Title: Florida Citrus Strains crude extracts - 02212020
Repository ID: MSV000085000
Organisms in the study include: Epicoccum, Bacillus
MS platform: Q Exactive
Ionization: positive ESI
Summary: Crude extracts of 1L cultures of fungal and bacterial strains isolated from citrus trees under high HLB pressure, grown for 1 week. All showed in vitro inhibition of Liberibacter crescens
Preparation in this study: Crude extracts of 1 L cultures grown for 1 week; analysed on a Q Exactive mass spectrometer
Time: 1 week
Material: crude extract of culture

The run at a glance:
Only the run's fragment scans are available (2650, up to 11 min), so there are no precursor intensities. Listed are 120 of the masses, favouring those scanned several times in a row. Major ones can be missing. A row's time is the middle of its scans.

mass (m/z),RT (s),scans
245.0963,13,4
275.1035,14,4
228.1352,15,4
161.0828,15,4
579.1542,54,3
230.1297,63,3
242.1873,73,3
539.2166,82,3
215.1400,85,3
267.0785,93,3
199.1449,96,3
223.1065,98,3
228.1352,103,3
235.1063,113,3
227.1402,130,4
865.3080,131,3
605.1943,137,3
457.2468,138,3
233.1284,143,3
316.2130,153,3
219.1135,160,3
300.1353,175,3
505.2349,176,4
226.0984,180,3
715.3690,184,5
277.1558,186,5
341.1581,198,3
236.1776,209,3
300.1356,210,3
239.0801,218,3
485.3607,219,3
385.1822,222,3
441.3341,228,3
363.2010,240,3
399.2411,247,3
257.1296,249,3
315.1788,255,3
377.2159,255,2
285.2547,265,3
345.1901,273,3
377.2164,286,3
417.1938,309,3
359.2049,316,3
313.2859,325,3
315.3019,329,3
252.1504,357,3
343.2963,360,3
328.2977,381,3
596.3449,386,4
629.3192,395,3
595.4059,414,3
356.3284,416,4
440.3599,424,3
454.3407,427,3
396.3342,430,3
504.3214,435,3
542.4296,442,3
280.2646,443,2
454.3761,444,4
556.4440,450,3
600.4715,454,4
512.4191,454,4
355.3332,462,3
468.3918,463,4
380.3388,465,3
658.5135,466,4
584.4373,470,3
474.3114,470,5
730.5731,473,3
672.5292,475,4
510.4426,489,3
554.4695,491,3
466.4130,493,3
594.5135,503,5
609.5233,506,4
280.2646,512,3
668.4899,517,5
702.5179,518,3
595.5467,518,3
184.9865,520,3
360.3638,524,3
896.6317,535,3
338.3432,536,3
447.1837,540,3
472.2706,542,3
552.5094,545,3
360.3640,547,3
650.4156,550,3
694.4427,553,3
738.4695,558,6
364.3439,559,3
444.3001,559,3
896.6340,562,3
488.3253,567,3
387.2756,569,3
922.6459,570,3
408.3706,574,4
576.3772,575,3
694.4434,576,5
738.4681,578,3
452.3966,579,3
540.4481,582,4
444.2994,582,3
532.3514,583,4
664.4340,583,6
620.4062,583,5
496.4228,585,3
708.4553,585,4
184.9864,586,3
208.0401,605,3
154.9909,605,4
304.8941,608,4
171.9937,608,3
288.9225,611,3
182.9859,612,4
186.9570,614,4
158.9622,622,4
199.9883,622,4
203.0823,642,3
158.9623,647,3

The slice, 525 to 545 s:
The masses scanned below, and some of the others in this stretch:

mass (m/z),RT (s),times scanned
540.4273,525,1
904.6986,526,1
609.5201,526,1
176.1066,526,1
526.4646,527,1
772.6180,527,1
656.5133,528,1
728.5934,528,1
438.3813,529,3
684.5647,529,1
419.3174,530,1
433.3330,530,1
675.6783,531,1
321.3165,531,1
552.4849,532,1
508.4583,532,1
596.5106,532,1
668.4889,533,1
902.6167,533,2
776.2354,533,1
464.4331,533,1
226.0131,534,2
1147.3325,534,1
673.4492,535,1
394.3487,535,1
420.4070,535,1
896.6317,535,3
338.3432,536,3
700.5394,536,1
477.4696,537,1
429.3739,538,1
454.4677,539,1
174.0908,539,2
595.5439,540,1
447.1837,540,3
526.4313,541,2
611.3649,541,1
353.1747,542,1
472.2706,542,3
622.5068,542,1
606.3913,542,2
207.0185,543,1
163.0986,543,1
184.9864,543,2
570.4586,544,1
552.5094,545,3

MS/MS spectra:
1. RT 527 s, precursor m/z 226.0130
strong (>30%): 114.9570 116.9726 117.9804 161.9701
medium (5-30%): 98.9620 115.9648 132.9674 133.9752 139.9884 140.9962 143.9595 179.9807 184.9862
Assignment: Likely inorganic or metal-containing ion. (p = 0.80)

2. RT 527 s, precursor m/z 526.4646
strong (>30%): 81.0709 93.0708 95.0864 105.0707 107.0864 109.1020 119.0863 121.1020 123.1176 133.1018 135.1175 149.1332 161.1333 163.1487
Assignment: C35H60NO2+ fits the precursor's mass; [M+H]+ of C35H59NO2. Structure not assigned.
Peaks:
- 81.0709 C6H9+
- 93.0708 C7H9+
- 95.0864 C7H11+
- 105.0707 C8H9+
- 107.0864 C8H11+
- 109.1020 C8H13+
- 119.0863 C9H11+
- 121.1020 C9H13+
- 123.1176 C9H15+
- 133.1018 C10H13+
- 135.1175 C10H15+
- 149.1332 C11H17+
- 161.1333 C12H17+
- 163.1487 C12H19+

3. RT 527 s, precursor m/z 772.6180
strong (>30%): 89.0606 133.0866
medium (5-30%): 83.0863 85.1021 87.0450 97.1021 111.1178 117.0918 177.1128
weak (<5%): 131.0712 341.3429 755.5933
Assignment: Likely CCCCCCCCCCCCCCCCCCOCCOCCOCCOCCOCCOCCOCCOCCOCCOCCOCCO or a close isomer (C40H82O12, [M+NH4]+). (p = 0.70). Likely class: Organooxygen compounds.
Peaks:
- 83.0863 C6H11+
- 85.1021 C6H13+
- 87.0450 C4H7O2+
- 89.0606 C4H9O2+
- 97.1021 C7H13+
- 111.1178 C8H15+
- 117.0918 C6H13O2+
- 131.0712 C6H11O3+
- 133.0866 C6H13O3+
- 177.1128 C8H17O4+
- 341.3429 C22H45O2+
- 755.5933 C40H83O12+

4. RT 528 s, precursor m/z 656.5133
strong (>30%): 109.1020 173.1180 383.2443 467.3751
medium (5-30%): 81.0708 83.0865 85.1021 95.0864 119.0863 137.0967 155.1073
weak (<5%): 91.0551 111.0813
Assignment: Ion formula probably C37H70NO8+.
Peaks:
- 81.0708 C6H9+
- 83.0865 C6H11+
- 85.1021 C6H13+
- 91.0551 C7H7+
- 95.0864 C7H11+
- 109.1020 C8H13+
- 111.0813 C7H11O+
- 119.0863 C9H11+
- 137.0967 C9H13O+
- 155.1073 C9H15O2+
- 173.1180 C9H17O3+
- 383.2443 C21H35O6+
- 467.3751 C28H51O5+

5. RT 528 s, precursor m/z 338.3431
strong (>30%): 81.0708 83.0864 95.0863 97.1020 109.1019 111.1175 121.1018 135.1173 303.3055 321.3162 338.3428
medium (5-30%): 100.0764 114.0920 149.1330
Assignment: Composition C22H44NO+; not identified further. May be an in-source fragment. (p = 1.00).
Peaks:
- 81.0708 C6H9+
- 83.0864 C6H11+
- 95.0863 C7H11+
- 97.1020 C7H13+
- 100.0764 C5H10NO+
- 109.1019 C8H13+
- 111.1175 C8H15+
- 114.0920 C6H12NO+
- 121.1018 C9H13+
- 135.1173 C10H15+
- 149.1330 C11H17+
- 303.3055 C22H39+
- 321.3162 C22H41O+
- 338.3428 C22H44NO+ (precursor)

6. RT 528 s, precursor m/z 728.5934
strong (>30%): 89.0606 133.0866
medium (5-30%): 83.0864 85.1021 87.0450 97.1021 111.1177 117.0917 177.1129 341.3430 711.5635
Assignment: [M+NH4]+ of C38H78O11; a weak lead is CCCCCCCCCCCCCCCCCCOCCOCCOCCOCCOCCOCCOCCOCCOCCOCCO or something close to it. (p = 0.53).
Peaks:
- 83.0864 C6H11+
- 85.1021 C6H13+
- 87.0450 C4H7O2+
- 97.1021 C7H13+
- 111.1177 C8H15+
- 117.0917 C6H13O2+
- 341.3430 C22H45O2+
- 711.5635 C38H79O11+

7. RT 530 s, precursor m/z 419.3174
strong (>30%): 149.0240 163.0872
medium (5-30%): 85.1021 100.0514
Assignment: C26H43O4+; most likely C26H42O4 as [M+H]+. No structure assigned. (p = 0.90).
Peaks:
- 85.1021 C6H13+
- 149.0240 C8H5O3+

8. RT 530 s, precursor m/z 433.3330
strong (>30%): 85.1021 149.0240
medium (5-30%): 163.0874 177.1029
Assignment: C27H45O4+; most likely C27H44O4 as [M+H]+. No structure assigned. (p = 0.93).
Peaks:
- 85.1021 C6H13+
- 149.0240 C8H5O3+

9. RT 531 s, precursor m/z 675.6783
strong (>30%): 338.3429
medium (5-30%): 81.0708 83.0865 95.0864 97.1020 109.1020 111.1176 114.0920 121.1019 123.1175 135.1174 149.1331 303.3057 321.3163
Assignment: Composition C44H87N2O2+; not identified further. (p = 0.99).
Peaks:
- 81.0708 C6H9+
- 83.0865 C6H11+
- 95.0864 C7H11+
- 97.1020 C7H13+
- 109.1020 C8H13+
- 111.1176 C8H15+
- 114.0920 C6H12NO+
- 121.1019 C9H13+
- 123.1175 C9H15+
- 135.1174 C10H15+
- 149.1331 C11H17+
- 303.3057 C22H39+
- 321.3163 C22H41O+
- 338.3429 C22H44NO+

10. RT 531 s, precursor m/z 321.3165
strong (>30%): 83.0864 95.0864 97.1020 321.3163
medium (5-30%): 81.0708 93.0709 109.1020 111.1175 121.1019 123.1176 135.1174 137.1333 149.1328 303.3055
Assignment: Composition C22H41O+; not identified further. (p = 1.00). Likely class: Fatty Acyls. May be an in-source fragment.
Peaks:
- 81.0708 C6H9+
- 83.0864 C6H11+
- 93.0709 C7H9+
- 95.0864 C7H11+
- 97.1020 C7H13+
- 109.1020 C8H13+
- 111.1175 C8H15+
- 121.1019 C9H13+
- 123.1176 C9H15+
- 135.1174 C10H15+
- 137.1333 C10H17+
- 149.1328 C11H17+
- 303.3055 C22H39+
- 321.3163 C22H41O+ (precursor)

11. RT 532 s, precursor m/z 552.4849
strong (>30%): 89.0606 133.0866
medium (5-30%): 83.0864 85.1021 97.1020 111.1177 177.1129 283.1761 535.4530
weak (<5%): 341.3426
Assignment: [M+NH4]+ of C30H62O7; a weak lead is CCCCCCCCCCCCCCCCCCOCCOCCOCCOCCOCCOCCO or something close to it. (p = 0.64). Likely class: Organooxygen compounds.
Peaks:
- 83.0864 C6H11+
- 85.1021 C6H13+
- 97.1020 C7H13+
- 111.1177 C8H15+
- 283.1761 C12H27O7+

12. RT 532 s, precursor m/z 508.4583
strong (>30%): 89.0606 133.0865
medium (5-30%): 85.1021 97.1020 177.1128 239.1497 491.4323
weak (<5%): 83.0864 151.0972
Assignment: [M+NH4]+ of C28H58O6; a weak lead is 2-[2-[2-[2-(2-octadecoxyethoxy)ethoxy]ethoxy]ethoxy]ethanol, CCCCCCCCCCCCCCCCCCOCCOCCOCCOCCOCCO or something close to it. (p = 0.60).
Peaks:
- 83.0864 C6H11+
- 85.1021 C6H13+
- 97.1020 C7H13+
- 151.0972 C6H15O4+
- 239.1497 C10H23O6+
- 491.4323 C28H59O6+

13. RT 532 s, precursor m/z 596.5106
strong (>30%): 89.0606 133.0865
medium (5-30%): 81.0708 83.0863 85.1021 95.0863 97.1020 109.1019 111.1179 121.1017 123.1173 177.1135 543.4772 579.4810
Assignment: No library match. No formula scored well. Fragments with one fitting formula: 133.0865 C6H13O3+, 123.1173 C9H15+, 121.1017 C9H13+, 111.1179 C8H15+, 109.1019 C8H13+, 97.1020 C7H13+, 95.0863 C7H11+, 89.0606 C4H9O2+, 85.1021 C6H13+, 83.0863 C6H11+, 81.0708 C6H9+. Commonly read as 133.0865 (polyethylene glycol unit), 89.0606 (polyethylene glycol unit), though other structures fit.

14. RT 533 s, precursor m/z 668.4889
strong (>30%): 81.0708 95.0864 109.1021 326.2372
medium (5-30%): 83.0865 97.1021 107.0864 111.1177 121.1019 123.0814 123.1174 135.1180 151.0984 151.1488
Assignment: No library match. No formula scored well. Fragments with one fitting formula: 151.1488 C11H19+, 151.0984 C7H11N4+, 135.1180 C10H15+, 123.1174 C9H15+, 123.0814 C8H11O+, 121.1019 C9H13+, 111.1177 C8H15+, 109.1021 C8H13+, 107.0864 C8H11+, 97.1021 C7H13+, 95.0864 C7H11+, 83.0865 C6H11+, 81.0708 C6H9+.

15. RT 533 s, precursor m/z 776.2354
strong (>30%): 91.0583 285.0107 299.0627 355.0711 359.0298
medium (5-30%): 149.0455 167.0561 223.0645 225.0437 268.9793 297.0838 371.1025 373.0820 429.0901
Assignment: Likely siloxane background ion. (p = 0.95)

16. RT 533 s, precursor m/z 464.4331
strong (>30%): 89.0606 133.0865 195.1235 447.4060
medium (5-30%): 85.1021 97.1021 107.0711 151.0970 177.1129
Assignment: [M+NH4]+ of C26H54O5; a weak lead is 2-[2-[2-(2-octadecoxyethoxy)ethoxy]ethoxy]ethanol, CCCCCCCCCCCCCCCCCCOCCOCCOCCOCCO or something close to it. (p = 0.69).
Peaks:
- 85.1021 C6H13+
- 97.1021 C7H13+
- 107.0711 C4H11O3+
- 151.0970 C6H15O4+
- 195.1235 C8H19O5+
- 447.4060 C26H55O5+

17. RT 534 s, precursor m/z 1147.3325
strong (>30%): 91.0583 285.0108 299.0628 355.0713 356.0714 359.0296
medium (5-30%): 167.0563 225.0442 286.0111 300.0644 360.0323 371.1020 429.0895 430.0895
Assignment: Likely siloxane background ion. (p = 0.95)

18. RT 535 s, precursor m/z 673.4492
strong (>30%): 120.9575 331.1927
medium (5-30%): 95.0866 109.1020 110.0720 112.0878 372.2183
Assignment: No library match. No formula scored well. Fragments with one fitting formula: 112.0878 C5H10N3+, 110.0720 C5H8N3+, 109.1020 C8H13+, 95.0866 C7H11+.

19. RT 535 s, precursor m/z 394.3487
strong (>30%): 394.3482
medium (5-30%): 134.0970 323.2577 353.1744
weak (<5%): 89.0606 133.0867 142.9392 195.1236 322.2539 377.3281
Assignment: Ion formula probably C28H44N+. The call may need more than this one scan.

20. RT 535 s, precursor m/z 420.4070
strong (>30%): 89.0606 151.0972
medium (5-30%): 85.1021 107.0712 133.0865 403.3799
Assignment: [M+NH4]+ of C24H50O4; a weak lead is 2-[2-(2-octadecoxyethoxy)ethoxy]ethanol, CCCCCCCCCCCCCCCCCCOCCOCCOCCO or something close to it. (p = 0.66).
Peaks:
- 85.1021 C6H13+
- 107.0712 C4H11O3+
- 151.0972 C6H15O4+
- 403.3799 C24H51O4+

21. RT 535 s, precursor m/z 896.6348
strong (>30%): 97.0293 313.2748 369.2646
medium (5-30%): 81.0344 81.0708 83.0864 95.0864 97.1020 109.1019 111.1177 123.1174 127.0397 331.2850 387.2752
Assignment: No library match. No formula scored well. Fragments with one fitting formula: 127.0397 C6H7O3+, 123.1174 C9H15+, 111.1177 C8H15+, 109.1019 C8H13+, 97.1020 C7H13+, 97.0293 C5H5O2+, 95.0864 C7H11+, 83.0864 C6H11+, 81.0708 C6H9+, 81.0344 C5H5O+.

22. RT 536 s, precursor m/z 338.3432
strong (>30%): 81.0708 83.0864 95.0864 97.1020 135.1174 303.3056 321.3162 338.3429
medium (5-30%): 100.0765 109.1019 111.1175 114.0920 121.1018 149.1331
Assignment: C22H44NO+; most likely C22H43NO as [M+H]+. No structure assigned. (p = 0.98).
Peaks:
- 81.0708 C6H9+
- 83.0864 C6H11+
- 95.0864 C7H11+
- 97.1020 C7H13+
- 100.0765 C5H10NO+
- 109.1019 C8H13+
- 111.1175 C8H15+
- 114.0920 C6H12NO+
- 121.1018 C9H13+
- 135.1174 C10H15+
- 149.1331 C11H17+
- 303.3056 C22H39+
- 321.3162 C22H41O+
- 338.3429 C22H44NO+ (precursor)

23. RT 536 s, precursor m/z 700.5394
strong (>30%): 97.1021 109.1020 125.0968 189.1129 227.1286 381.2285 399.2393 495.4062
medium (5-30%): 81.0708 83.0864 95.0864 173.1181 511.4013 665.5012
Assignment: Ion formula probably C39H74NO9+.
Peaks:
- 81.0708 C6H9+
- 83.0864 C6H11+
- 95.0864 C7H11+
- 97.1021 C7H13+
- 109.1020 C8H13+
- 125.0968 C8H13O+
- 173.1181 C9H17O3+
- 189.1129 C9H17O4+
- 227.1286 C12H19O4+
- 381.2285 C21H33O6+
- 399.2393 C21H35O7+
- 495.4062 C30H55O5+
- 511.4013 C30H55O6+
- 665.5012 C39H69O8+

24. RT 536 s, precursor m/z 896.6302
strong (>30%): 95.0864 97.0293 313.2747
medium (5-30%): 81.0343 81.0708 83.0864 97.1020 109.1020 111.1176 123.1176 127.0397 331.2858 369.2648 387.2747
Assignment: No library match. No formula scored well. Fragments with one fitting formula: 127.0397 C6H7O3+, 123.1176 C9H15+, 111.1176 C8H15+, 109.1020 C8H13+, 97.1020 C7H13+, 97.0293 C5H5O2+, 95.0864 C7H11+, 83.0864 C6H11+, 81.0708 C6H9+, 81.0343 C5H5O+.

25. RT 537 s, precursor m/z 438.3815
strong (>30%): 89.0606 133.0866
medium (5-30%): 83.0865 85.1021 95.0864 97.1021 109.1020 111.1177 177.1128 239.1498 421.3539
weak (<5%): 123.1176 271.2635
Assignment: C23H52NO6+; most likely C23H48O6 as [M+NH4]+. No structure assigned. (p = 0.96). Likely class: Organooxygen compounds.
Peaks:
- 83.0865 C6H11+
- 85.1021 C6H13+
- 95.0864 C7H11+
- 97.1021 C7H13+
- 109.1020 C8H13+
- 111.1177 C8H15+
- 123.1176 C9H15+
- 239.1498 C10H23O6+
- 421.3539 C23H49O6+

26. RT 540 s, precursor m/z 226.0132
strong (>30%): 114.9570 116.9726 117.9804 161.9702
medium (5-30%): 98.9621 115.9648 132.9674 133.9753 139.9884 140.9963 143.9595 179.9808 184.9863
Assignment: Likely inorganic or metal-containing ion. (p = 0.80)

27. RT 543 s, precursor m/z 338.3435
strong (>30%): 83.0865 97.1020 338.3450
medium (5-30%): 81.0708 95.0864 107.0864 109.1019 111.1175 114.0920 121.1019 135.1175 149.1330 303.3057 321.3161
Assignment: C22H44NO+; most likely C22H43NO as [M+H]+. No structure assigned. (p = 0.98).
Peaks:
- 81.0708 C6H9+
- 83.0865 C6H11+
- 95.0864 C7H11+
- 97.1020 C7H13+
- 107.0864 C8H11+
- 109.1019 C8H13+
- 111.1175 C8H15+
- 114.0920 C6H12NO+
- 121.1019 C9H13+
- 135.1175 C10H15+
- 149.1330 C11H17+
- 303.3057 C22H39+
- 321.3161 C22H41O+
- 338.3450 C22H44NO+ (precursor)

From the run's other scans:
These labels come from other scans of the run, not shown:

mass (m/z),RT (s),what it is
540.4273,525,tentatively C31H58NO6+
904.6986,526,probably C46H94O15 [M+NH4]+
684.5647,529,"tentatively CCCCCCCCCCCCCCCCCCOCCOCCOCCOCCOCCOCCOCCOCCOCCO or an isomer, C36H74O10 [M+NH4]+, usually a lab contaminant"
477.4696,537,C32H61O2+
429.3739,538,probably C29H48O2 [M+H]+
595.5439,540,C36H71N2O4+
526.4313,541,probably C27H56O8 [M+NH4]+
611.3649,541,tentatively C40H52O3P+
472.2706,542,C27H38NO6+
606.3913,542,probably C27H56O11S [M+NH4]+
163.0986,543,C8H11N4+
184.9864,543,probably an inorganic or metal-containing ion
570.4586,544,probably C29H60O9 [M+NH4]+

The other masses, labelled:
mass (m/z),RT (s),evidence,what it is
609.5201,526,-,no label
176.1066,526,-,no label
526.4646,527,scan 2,probably C35H59NO2 [M+H]+
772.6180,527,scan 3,"likely CCCCCCCCCCCCCCCCCCOCCOCCOCCOCCOCCOCCOCCOCCOCCOCCOCCO or an isomer, C40H82O12 [M+NH4]+, usually a lab contaminant"
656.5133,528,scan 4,tentatively C37H70NO8+
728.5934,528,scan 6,"tentatively CCCCCCCCCCCCCCCCCCOCCOCCOCCOCCOCCOCCOCCOCCOCCOCCO or an isomer, C38H78O11 [M+NH4]+, usually a lab contaminant"
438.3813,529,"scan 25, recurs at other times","probably C23H48O6 [M+NH4]+ (perhaps background, or a peak's tail)"
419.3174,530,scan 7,probably C26H42O4 [M+H]+
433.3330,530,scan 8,probably C27H44O4 [M+H]+
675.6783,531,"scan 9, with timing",probably [2M+H]+ of the molecule that gives 338.3432 (C22H43NO)
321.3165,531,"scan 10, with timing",probably [M+H-NH3]+ of the molecule that gives 338.3432 (C22H43NO)
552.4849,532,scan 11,"tentatively CCCCCCCCCCCCCCCCCCOCCOCCOCCOCCOCCOCCO or an isomer, C30H62O7 [M+NH4]+, usually a lab contaminant"
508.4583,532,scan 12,"tentatively 2-[2-[2-[2-(2-octadecoxyethoxy)ethoxy]ethoxy]ethoxy]ethanol or an isomer, C28H58O6 [M+NH4]+, usually a lab contaminant"
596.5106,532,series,"likely a PEG-type polymer or detergent, in a series 44.026 Da apart in neutral mass"
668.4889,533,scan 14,no label
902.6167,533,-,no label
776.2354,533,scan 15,probably a siloxane background ion
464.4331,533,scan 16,"tentatively 2-[2-[2-(2-octadecoxyethoxy)ethoxy]ethoxy]ethanol or an isomer, C26H54O5 [M+NH4]+, usually a lab contaminant"
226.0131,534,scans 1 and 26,probably an inorganic or metal-containing ion
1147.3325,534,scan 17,probably a siloxane background ion
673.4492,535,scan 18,no label
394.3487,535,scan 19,tentatively C28H44N+
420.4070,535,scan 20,"tentatively 2-[2-(2-octadecoxyethoxy)ethoxy]ethanol or an isomer, C24H50O4 [M+NH4]+, usually a lab contaminant"
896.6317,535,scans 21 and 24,no label
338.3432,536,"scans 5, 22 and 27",probably C22H43NO [M+H]+
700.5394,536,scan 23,tentatively C39H74NO9+
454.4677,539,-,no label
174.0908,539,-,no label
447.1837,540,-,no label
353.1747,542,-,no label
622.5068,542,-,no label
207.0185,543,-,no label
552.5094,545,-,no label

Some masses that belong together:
- At 536 s, 3 masses probably come from one molecule, C22H43NO: 338.3432 [M+H]+, 675.6783 [2M+H]+ and 321.3165 [M+H-NH3]+.